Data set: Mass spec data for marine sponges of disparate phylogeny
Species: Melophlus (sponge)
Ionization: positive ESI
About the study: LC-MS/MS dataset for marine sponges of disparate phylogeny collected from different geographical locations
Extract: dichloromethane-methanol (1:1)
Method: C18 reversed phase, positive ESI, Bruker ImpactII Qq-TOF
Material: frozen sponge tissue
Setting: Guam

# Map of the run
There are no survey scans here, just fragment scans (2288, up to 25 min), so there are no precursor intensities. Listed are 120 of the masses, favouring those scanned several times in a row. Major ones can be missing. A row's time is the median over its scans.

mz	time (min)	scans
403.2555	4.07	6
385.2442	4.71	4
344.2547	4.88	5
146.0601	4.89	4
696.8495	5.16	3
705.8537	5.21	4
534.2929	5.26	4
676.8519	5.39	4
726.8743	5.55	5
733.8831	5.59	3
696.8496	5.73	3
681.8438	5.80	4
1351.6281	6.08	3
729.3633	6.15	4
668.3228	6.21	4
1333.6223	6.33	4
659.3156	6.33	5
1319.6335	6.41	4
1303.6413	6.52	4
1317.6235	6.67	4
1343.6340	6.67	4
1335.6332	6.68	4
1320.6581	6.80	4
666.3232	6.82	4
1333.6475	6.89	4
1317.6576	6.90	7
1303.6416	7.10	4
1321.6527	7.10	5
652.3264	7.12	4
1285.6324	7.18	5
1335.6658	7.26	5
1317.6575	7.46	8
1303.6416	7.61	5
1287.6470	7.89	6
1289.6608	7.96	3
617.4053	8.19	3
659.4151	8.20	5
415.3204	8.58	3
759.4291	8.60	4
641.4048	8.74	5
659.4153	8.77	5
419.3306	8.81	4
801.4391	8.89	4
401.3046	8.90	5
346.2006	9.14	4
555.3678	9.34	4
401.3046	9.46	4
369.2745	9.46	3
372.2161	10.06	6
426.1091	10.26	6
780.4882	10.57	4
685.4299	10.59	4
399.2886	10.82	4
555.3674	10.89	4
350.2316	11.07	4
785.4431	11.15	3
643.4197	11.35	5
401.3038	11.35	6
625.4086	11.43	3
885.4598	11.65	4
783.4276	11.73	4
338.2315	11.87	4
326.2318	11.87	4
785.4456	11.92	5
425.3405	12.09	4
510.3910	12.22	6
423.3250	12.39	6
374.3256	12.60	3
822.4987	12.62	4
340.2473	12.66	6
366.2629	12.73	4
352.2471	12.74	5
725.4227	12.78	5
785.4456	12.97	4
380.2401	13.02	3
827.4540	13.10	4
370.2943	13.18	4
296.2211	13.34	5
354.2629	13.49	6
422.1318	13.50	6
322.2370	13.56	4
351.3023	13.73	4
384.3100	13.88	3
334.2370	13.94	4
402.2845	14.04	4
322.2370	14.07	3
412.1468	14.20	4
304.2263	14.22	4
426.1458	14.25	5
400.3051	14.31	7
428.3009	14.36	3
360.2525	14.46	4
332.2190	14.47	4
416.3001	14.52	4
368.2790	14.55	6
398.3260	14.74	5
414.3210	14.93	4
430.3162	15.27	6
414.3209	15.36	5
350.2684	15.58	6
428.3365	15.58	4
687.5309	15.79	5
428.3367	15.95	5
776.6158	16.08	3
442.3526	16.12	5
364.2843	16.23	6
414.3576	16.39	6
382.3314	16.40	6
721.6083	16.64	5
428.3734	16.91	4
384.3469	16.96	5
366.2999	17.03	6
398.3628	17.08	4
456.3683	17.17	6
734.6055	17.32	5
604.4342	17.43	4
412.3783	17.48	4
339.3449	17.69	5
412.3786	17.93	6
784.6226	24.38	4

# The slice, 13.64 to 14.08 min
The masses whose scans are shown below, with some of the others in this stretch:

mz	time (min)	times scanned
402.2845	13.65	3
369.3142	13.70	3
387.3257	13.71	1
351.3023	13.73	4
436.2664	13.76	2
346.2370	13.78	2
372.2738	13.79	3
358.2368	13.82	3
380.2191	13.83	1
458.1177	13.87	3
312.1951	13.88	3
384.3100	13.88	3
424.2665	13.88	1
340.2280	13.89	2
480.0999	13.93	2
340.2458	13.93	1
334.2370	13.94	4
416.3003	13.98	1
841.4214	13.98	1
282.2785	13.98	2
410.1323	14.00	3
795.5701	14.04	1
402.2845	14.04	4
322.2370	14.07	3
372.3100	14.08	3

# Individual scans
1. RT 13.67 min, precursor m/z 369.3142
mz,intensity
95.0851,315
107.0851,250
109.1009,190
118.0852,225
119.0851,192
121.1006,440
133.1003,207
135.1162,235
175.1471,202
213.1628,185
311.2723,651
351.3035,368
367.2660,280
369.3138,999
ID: Best ion formula, uncertain: C26H41O+. This ion alone may not settle the call. Estimated probability 0.87.
Peak formulas, by exact mass:
  m/z 95.0851 C7H11+
  m/z 107.0851 C8H11+
  m/z 109.1009 C8H13+
  m/z 119.0851 C9H11+
  m/z 121.1006 C9H13+
  m/z 133.1003 C10H13+
  m/z 135.1162 C10H15+
  m/z 175.1471 C13H19+
  m/z 213.1628 C16H21+
  m/z 311.2723 C23H35+ (C3H6O lost)
  m/z 351.3035 C26H39+ (H2O lost)
  m/z 369.3138 precursor

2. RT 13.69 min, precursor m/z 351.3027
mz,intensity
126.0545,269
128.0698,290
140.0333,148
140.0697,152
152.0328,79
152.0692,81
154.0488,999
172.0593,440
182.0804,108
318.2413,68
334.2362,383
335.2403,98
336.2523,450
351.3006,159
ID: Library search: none. No formula scored well. Fragments with one fitting formula: 140.0333 C6H6NO3+.

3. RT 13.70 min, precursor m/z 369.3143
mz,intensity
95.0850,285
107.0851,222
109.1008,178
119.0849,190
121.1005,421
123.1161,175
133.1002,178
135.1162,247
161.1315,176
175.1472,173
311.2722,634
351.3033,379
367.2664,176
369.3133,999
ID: Best ion formula, uncertain: C26H41O+. This ion alone may not settle the call. Estimated probability 0.88.
Peak formulas, by exact mass:
  m/z 95.0850 C7H11+
  m/z 107.0851 C8H11+
  m/z 109.1008 C8H13+
  m/z 119.0849 C9H11+
  m/z 121.1005 C9H13+
  m/z 123.1161 C9H15+
  m/z 133.1002 C10H13+
  m/z 135.1162 C10H15+
  m/z 161.1315 C12H17+
  m/z 175.1472 C13H19+
  m/z 311.2722 C23H35+ (C3H6O lost)
  m/z 351.3033 C26H39+ (H2O lost)
  m/z 369.3133 precursor

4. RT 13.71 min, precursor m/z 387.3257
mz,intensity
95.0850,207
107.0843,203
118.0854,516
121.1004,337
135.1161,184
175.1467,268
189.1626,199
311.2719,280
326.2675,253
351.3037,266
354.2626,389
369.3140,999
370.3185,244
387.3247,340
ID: Composition C26H43O2+; not identified further. Estimated probability 0.91.
Peak formulas, by exact mass:
  m/z 95.0850 C7H11+
  m/z 121.1004 C9H13+
  m/z 135.1161 C10H15+
  m/z 189.1626 C14H21+
  m/z 311.2719 C23H35+ (C3H8O2 lost)
  m/z 351.3037 C26H39+ (2 H2O lost)
  m/z 369.3140 C26H41O+ (H2O lost)
  m/z 387.3247 precursor

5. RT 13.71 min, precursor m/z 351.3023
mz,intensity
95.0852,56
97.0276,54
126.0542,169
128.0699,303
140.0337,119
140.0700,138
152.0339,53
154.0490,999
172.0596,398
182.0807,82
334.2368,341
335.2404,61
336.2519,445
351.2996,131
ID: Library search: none. No formula scored well. Fragments with one fitting formula: 140.0337 C6H6NO3+, 95.0852 C7H11+.

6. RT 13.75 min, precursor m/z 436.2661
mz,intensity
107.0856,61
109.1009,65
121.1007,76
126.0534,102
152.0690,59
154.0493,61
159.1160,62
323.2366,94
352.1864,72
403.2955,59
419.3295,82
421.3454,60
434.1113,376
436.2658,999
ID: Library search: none. No formula scored well. Fragments with one fitting formula: 159.1160 C12H15+, 121.1007 C9H13+, 109.1009 C8H13+, 107.0856 C8H11+.

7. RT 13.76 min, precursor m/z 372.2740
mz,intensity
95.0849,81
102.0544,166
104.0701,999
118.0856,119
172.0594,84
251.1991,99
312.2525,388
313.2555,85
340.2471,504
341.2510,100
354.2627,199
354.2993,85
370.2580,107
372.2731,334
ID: Likely formula C20H37NO5 ([M+H]+, ion C20H38NO5+). Estimated probability 0.87.
Peak formulas, by exact mass:
  m/z 95.0849 C7H11+
  m/z 102.0544 C4H8NO2+
  m/z 104.0701 C4H10NO2+
  m/z 118.0856 C5H12NO2+
  m/z 172.0594 C7H10NO4+
  m/z 251.1991 C16H27O2+
  m/z 312.2525 C18H34NO3+ (C2H4O2 lost)
  m/z 340.2471 C19H34NO4+ (CH4O lost)
  m/z 354.2627 C20H36NO4+ (H2O lost)
  m/z 372.2731 precursor

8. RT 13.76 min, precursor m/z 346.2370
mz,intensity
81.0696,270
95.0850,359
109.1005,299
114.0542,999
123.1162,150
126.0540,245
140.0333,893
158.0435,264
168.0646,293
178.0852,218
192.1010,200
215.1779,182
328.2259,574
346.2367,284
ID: Likely formula C21H31NO3 ([M+H]+, ion C21H32NO3+). Estimated probability 0.88.
Peak formulas, by exact mass:
  m/z 81.0696 C6H9+
  m/z 95.0850 C7H11+
  m/z 109.1005 C8H13+
  m/z 114.0542 C5H8NO2+
  m/z 123.1162 C9H15+
  m/z 126.0540 C6H8NO2+
  m/z 140.0333 C6H6NO3+
  m/z 168.0646 C8H10NO3+
  m/z 178.0852 C10H12NO2+
  m/z 192.1010 C11H14NO2+
  m/z 328.2259 C21H30NO2+ (H2O lost)
  m/z 346.2367 precursor

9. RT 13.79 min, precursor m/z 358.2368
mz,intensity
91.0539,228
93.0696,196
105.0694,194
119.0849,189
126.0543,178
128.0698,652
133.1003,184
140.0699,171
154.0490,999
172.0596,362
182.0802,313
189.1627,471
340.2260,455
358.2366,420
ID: Composition C22H32NO3+; not identified further. Estimated probability 1.00.
Peak formulas, by exact mass:
  m/z 91.0539 C7H7+
  m/z 93.0696 C7H9+
  m/z 105.0694 C8H9+
  m/z 119.0849 C9H11+
  m/z 126.0543 C6H8NO2+
  m/z 128.0698 C6H10NO2+
  m/z 133.1003 C10H13+
  m/z 140.0699 C7H10NO2+
  m/z 154.0490 C7H8NO3+
  m/z 182.0802 C9H12NO3+
  m/z 189.1627 C14H21+
  m/z 340.2260 C22H30NO2+ (H2O lost)
  m/z 358.2366 precursor

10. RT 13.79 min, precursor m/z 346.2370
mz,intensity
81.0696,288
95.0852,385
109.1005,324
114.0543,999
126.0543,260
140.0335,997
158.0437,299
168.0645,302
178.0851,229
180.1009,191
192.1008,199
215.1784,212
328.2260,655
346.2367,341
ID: Likely formula C21H31NO3 ([M+H]+, ion C21H32NO3+). Estimated probability 0.88.
Peak formulas, by exact mass:
  m/z 81.0696 C6H9+
  m/z 95.0852 C7H11+
  m/z 109.1005 C8H13+
  m/z 114.0543 C5H8NO2+
  m/z 126.0543 C6H8NO2+
  m/z 140.0335 C6H6NO3+
  m/z 168.0645 C8H10NO3+
  m/z 178.0851 C10H12NO2+
  m/z 180.1009 C10H14NO2+
  m/z 192.1008 C11H14NO2+
  m/z 215.1784 C16H23+
  m/z 328.2260 C21H30NO2+ (H2O lost)
  m/z 346.2367 precursor

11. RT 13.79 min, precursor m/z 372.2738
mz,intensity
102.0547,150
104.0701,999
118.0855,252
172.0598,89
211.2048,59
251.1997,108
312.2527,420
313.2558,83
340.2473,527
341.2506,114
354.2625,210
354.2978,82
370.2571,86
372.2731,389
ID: Likely formula C20H37NO5 ([M+H]+, ion C20H38NO5+). Estimated probability 0.87.
Peak formulas, by exact mass:
  m/z 102.0547 C4H8NO2+
  m/z 104.0701 C4H10NO2+
  m/z 118.0855 C5H12NO2+
  m/z 172.0598 C7H10NO4+
  m/z 211.2048 C14H27O+
  m/z 251.1997 C16H27O2+
  m/z 312.2527 C18H34NO3+ (C2H4O2 lost)
  m/z 340.2473 C19H34NO4+ (CH4O lost)
  m/z 354.2625 C20H36NO4+ (H2O lost)
  m/z 372.2731 precursor

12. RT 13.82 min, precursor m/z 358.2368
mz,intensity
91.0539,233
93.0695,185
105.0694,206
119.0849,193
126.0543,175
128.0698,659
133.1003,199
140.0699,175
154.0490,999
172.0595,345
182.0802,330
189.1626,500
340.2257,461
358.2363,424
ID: Composition C22H32NO3+; not identified further. Estimated probability 1.00.
Peak formulas, by exact mass:
  m/z 91.0539 C7H7+
  m/z 93.0695 C7H9+
  m/z 105.0694 C8H9+
  m/z 119.0849 C9H11+
  m/z 126.0543 C6H8NO2+
  m/z 128.0698 C6H10NO2+
  m/z 133.1003 C10H13+
  m/z 140.0699 C7H10NO2+
  m/z 154.0490 C7H8NO3+
  m/z 182.0802 C9H12NO3+
  m/z 189.1626 C14H21+
  m/z 340.2257 C22H30NO2+ (H2O lost)
  m/z 358.2363 precursor

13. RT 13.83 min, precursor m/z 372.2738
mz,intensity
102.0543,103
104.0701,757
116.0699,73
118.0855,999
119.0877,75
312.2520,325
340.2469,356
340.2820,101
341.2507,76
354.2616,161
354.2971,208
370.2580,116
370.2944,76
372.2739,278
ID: Likely formula C20H37NO5 ([M+H]+, ion C20H38NO5+). Estimated probability 0.86.
Peak formulas, by exact mass:
  m/z 102.0543 C4H8NO2+
  m/z 104.0701 C4H10NO2+
  m/z 116.0699 C5H10NO2+
  m/z 118.0855 C5H12NO2+
  m/z 312.2520 C18H34NO3+ (C2H4O2 lost)
  m/z 340.2469 C19H34NO4+ (CH4O lost)
  m/z 372.2739 precursor

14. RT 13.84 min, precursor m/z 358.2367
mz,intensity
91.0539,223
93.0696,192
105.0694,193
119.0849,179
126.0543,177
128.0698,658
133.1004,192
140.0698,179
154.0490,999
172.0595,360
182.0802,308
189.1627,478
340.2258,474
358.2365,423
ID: Composition C22H32NO3+; not identified further. Estimated probability 1.00.
Peak formulas, by exact mass:
  m/z 91.0539 C7H7+
  m/z 93.0696 C7H9+
  m/z 105.0694 C8H9+
  m/z 119.0849 C9H11+
  m/z 126.0543 C6H8NO2+
  m/z 128.0698 C6H10NO2+
  m/z 133.1004 C10H13+
  m/z 140.0698 C7H10NO2+
  m/z 154.0490 C7H8NO3+
  m/z 182.0802 C9H12NO3+
  m/z 189.1627 C14H21+
  m/z 340.2258 C22H30NO2+ (H2O lost)
  m/z 358.2365 precursor

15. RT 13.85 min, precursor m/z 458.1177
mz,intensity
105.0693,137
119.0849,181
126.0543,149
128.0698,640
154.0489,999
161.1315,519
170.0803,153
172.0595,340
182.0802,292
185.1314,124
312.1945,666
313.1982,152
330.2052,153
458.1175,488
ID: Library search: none. No formula scored well. Fragments with one fitting formula: 161.1315 C12H17+, 119.0849 C9H11+, 105.0693 C8H9+.

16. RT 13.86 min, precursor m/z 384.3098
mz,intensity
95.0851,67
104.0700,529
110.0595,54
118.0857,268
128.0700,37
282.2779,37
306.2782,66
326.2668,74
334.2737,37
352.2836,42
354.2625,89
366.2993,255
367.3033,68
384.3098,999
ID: Composition C22H42NO4+; not identified further. Estimated probability 0.99.
Peak formulas, by exact mass:
  m/z 95.0851 C7H11+
  m/z 104.0700 C4H10NO2+
  m/z 110.0595 C6H8NO+
  m/z 118.0857 C5H12NO2+
  m/z 128.0700 C6H10NO2+
  m/z 282.2779 C18H36NO+
  m/z 306.2782 C20H36NO+ (C2H6O3 lost)
  m/z 334.2737 C21H36NO2+
  m/z 352.2836 C21H38NO3+ (CH4O lost)
  m/z 354.2625 C20H36NO4+ (C2H6 lost)
  m/z 366.2993 C22H40NO3+ (H2O lost)
  m/z 384.3098 precursor

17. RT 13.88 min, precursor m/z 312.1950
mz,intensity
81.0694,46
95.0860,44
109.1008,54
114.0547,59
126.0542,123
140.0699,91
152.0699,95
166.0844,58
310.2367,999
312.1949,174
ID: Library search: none. No formula scored well. Fragments with one fitting formula: 114.0547 C5H8NO2+, 109.1008 C8H13+.

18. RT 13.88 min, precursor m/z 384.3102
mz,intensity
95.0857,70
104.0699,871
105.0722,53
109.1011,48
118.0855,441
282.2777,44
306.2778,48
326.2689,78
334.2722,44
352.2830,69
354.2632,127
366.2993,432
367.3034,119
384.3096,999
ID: Composition C22H42NO4+; not identified further. Estimated probability 0.99.
Peak formulas, by exact mass:
  m/z 95.0857 C7H11+
  m/z 104.0699 C4H10NO2+
  m/z 109.1011 C8H13+
  m/z 118.0855 C5H12NO2+
  m/z 282.2777 C18H36NO+
  m/z 306.2778 C20H36NO+ (C2H6O3 lost)
  m/z 326.2689 C19H36NO3+ (C3H6O lost)
  m/z 334.2722 C21H36NO2+
  m/z 352.2830 C21H38NO3+ (CH4O lost)
  m/z 354.2632 C20H36NO4+ (C2H6 lost)
  m/z 366.2993 C22H40NO3+ (H2O lost)
  m/z 384.3096 precursor

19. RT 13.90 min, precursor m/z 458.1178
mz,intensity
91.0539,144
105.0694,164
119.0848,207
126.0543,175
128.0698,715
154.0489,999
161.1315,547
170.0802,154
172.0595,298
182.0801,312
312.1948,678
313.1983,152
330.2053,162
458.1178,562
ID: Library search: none. No formula scored well. Fragments with one fitting formula: 161.1315 C12H17+, 119.0848 C9H11+, 105.0694 C8H9+, 91.0539 C7H7+.

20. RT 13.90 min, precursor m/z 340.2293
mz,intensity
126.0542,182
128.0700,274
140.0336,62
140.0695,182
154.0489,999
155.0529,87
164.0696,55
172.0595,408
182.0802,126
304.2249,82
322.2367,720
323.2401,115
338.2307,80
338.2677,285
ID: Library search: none. No formula scored well. Fragments with one fitting formula: 140.0336 C6H6NO3+.

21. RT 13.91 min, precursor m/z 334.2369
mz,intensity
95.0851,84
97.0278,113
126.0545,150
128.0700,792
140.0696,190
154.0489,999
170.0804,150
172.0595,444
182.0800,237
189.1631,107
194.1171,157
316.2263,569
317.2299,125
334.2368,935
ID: Composition C20H32NO3+; not identified further. Estimated probability 1.00.
Peak formulas, by exact mass:
  m/z 95.0851 C7H11+
  m/z 97.0278 C5H5O2+
  m/z 126.0545 C6H8NO2+
  m/z 128.0700 C6H10NO2+
  m/z 140.0696 C7H10NO2+
  m/z 154.0489 C7H8NO3+
  m/z 170.0804 C8H12NO3+
  m/z 182.0800 C9H12NO3+
  m/z 189.1631 C14H21+
  m/z 194.1171 C11H16NO2+
  m/z 316.2263 C20H30NO2+ (H2O lost)
  m/z 334.2368 precursor

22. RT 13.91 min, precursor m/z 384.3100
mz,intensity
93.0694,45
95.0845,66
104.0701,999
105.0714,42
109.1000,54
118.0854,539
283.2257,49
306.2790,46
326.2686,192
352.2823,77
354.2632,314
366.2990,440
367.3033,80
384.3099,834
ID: Composition C22H42NO4+; not identified further. Estimated probability 0.99.
Peak formulas, by exact mass:
  m/z 93.0694 C7H9+
  m/z 95.0845 C7H11+
  m/z 104.0701 C4H10NO2+
  m/z 118.0854 C5H12NO2+
  m/z 283.2257 C17H31O3+
  m/z 306.2790 C20H36NO+ (C2H6O3 lost)
  m/z 326.2686 C19H36NO3+ (C3H6O lost)
  m/z 354.2632 C20H36NO4+ (C2H6 lost)
  m/z 366.2990 C22H40NO3+ (H2O lost)
  m/z 384.3099 precursor

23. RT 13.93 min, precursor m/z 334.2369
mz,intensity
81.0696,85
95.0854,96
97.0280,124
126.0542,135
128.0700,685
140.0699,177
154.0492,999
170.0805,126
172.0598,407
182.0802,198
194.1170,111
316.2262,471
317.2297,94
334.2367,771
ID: Composition C20H32NO3+; not identified further. Estimated probability 1.00.
Peak formulas, by exact mass:
  m/z 81.0696 C6H9+
  m/z 95.0854 C7H11+
  m/z 97.0280 C5H5O2+
  m/z 126.0542 C6H8NO2+
  m/z 128.0700 C6H10NO2+
  m/z 140.0699 C7H10NO2+
  m/z 154.0492 C7H8NO3+
  m/z 170.0805 C8H12NO3+
  m/z 182.0802 C9H12NO3+
  m/z 194.1170 C11H16NO2+
  m/z 316.2262 C20H30NO2+ (H2O lost)
  m/z 334.2367 precursor

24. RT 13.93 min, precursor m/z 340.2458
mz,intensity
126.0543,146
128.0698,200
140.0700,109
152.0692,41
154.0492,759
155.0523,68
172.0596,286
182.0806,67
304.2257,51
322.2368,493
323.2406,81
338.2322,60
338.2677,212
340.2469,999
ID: Likely formula C19H33NO4 ([M+H]+, ion C19H34NO4+). Estimated probability 0.96.
Peak formulas, by exact mass:
  m/z 126.0543 C6H8NO2+
  m/z 128.0698 C6H10NO2+
  m/z 140.0700 C7H10NO2+
  m/z 154.0492 C7H8NO3+
  m/z 172.0596 C7H10NO4+
  m/z 182.0806 C9H12NO3+
  m/z 304.2257 C19H30NO2+ (2 H2O lost)
  m/z 322.2368 C19H32NO3+ (H2O lost)
  m/z 340.2469 precursor

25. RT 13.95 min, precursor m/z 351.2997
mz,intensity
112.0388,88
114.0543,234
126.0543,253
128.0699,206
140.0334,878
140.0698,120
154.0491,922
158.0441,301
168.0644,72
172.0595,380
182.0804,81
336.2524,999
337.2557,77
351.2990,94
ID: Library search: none. No formula scored well. Fragments with one fitting formula: 140.0334 C6H6NO3+, 114.0543 C5H8NO2+, 112.0388 C5H6NO2+.

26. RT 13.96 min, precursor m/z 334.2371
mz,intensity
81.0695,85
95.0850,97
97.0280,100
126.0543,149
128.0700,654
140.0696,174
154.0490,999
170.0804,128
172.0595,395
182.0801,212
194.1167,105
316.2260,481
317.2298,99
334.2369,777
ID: Composition C20H32NO3+; not identified further. Estimated probability 1.00.
Peak formulas, by exact mass:
  m/z 81.0695 C6H9+
  m/z 95.0850 C7H11+
  m/z 97.0280 C5H5O2+
  m/z 126.0543 C6H8NO2+
  m/z 128.0700 C6H10NO2+
  m/z 140.0696 C7H10NO2+
  m/z 154.0490 C7H8NO3+
  m/z 170.0804 C8H12NO3+
  m/z 182.0801 C9H12NO3+
  m/z 194.1167 C11H16NO2+
  m/z 316.2260 C20H30NO2+ (H2O lost)
  m/z 334.2369 precursor

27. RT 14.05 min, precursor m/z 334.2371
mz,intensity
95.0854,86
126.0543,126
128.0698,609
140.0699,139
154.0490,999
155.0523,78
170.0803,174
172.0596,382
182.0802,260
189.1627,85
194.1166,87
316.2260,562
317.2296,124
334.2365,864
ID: Composition C20H32NO3+; not identified further. Estimated probability 1.00.
Peak formulas, by exact mass:
  m/z 95.0854 C7H11+
  m/z 126.0543 C6H8NO2+
  m/z 128.0698 C6H10NO2+
  m/z 140.0699 C7H10NO2+
  m/z 154.0490 C7H8NO3+
  m/z 170.0803 C8H12NO3+
  m/z 182.0802 C9H12NO3+
  m/z 189.1627 C14H21+
  m/z 194.1166 C11H16NO2+
  m/z 316.2260 C20H30NO2+ (H2O lost)
  m/z 334.2365 precursor

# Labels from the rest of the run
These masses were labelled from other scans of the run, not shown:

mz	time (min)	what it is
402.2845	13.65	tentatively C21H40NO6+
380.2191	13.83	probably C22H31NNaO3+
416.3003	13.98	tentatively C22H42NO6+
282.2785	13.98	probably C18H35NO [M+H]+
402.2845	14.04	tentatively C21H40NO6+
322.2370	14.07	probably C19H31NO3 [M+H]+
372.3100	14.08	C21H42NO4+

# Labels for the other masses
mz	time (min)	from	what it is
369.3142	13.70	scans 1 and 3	tentatively C26H41O+
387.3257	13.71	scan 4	C26H43O2+
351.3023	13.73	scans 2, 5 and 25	unknown
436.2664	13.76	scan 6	unknown
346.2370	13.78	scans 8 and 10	probably C21H31NO3 [M+H]+
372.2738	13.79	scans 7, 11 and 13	probably C20H37NO5 [M+H]+
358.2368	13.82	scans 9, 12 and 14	C22H32NO3+
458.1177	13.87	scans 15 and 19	unknown
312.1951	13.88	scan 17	unknown
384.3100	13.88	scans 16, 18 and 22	C22H42NO4+
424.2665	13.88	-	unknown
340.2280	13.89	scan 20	unknown
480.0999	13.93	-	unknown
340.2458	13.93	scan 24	probably C19H33NO4 [M+H]+
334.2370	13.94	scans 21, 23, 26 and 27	C20H32NO3+
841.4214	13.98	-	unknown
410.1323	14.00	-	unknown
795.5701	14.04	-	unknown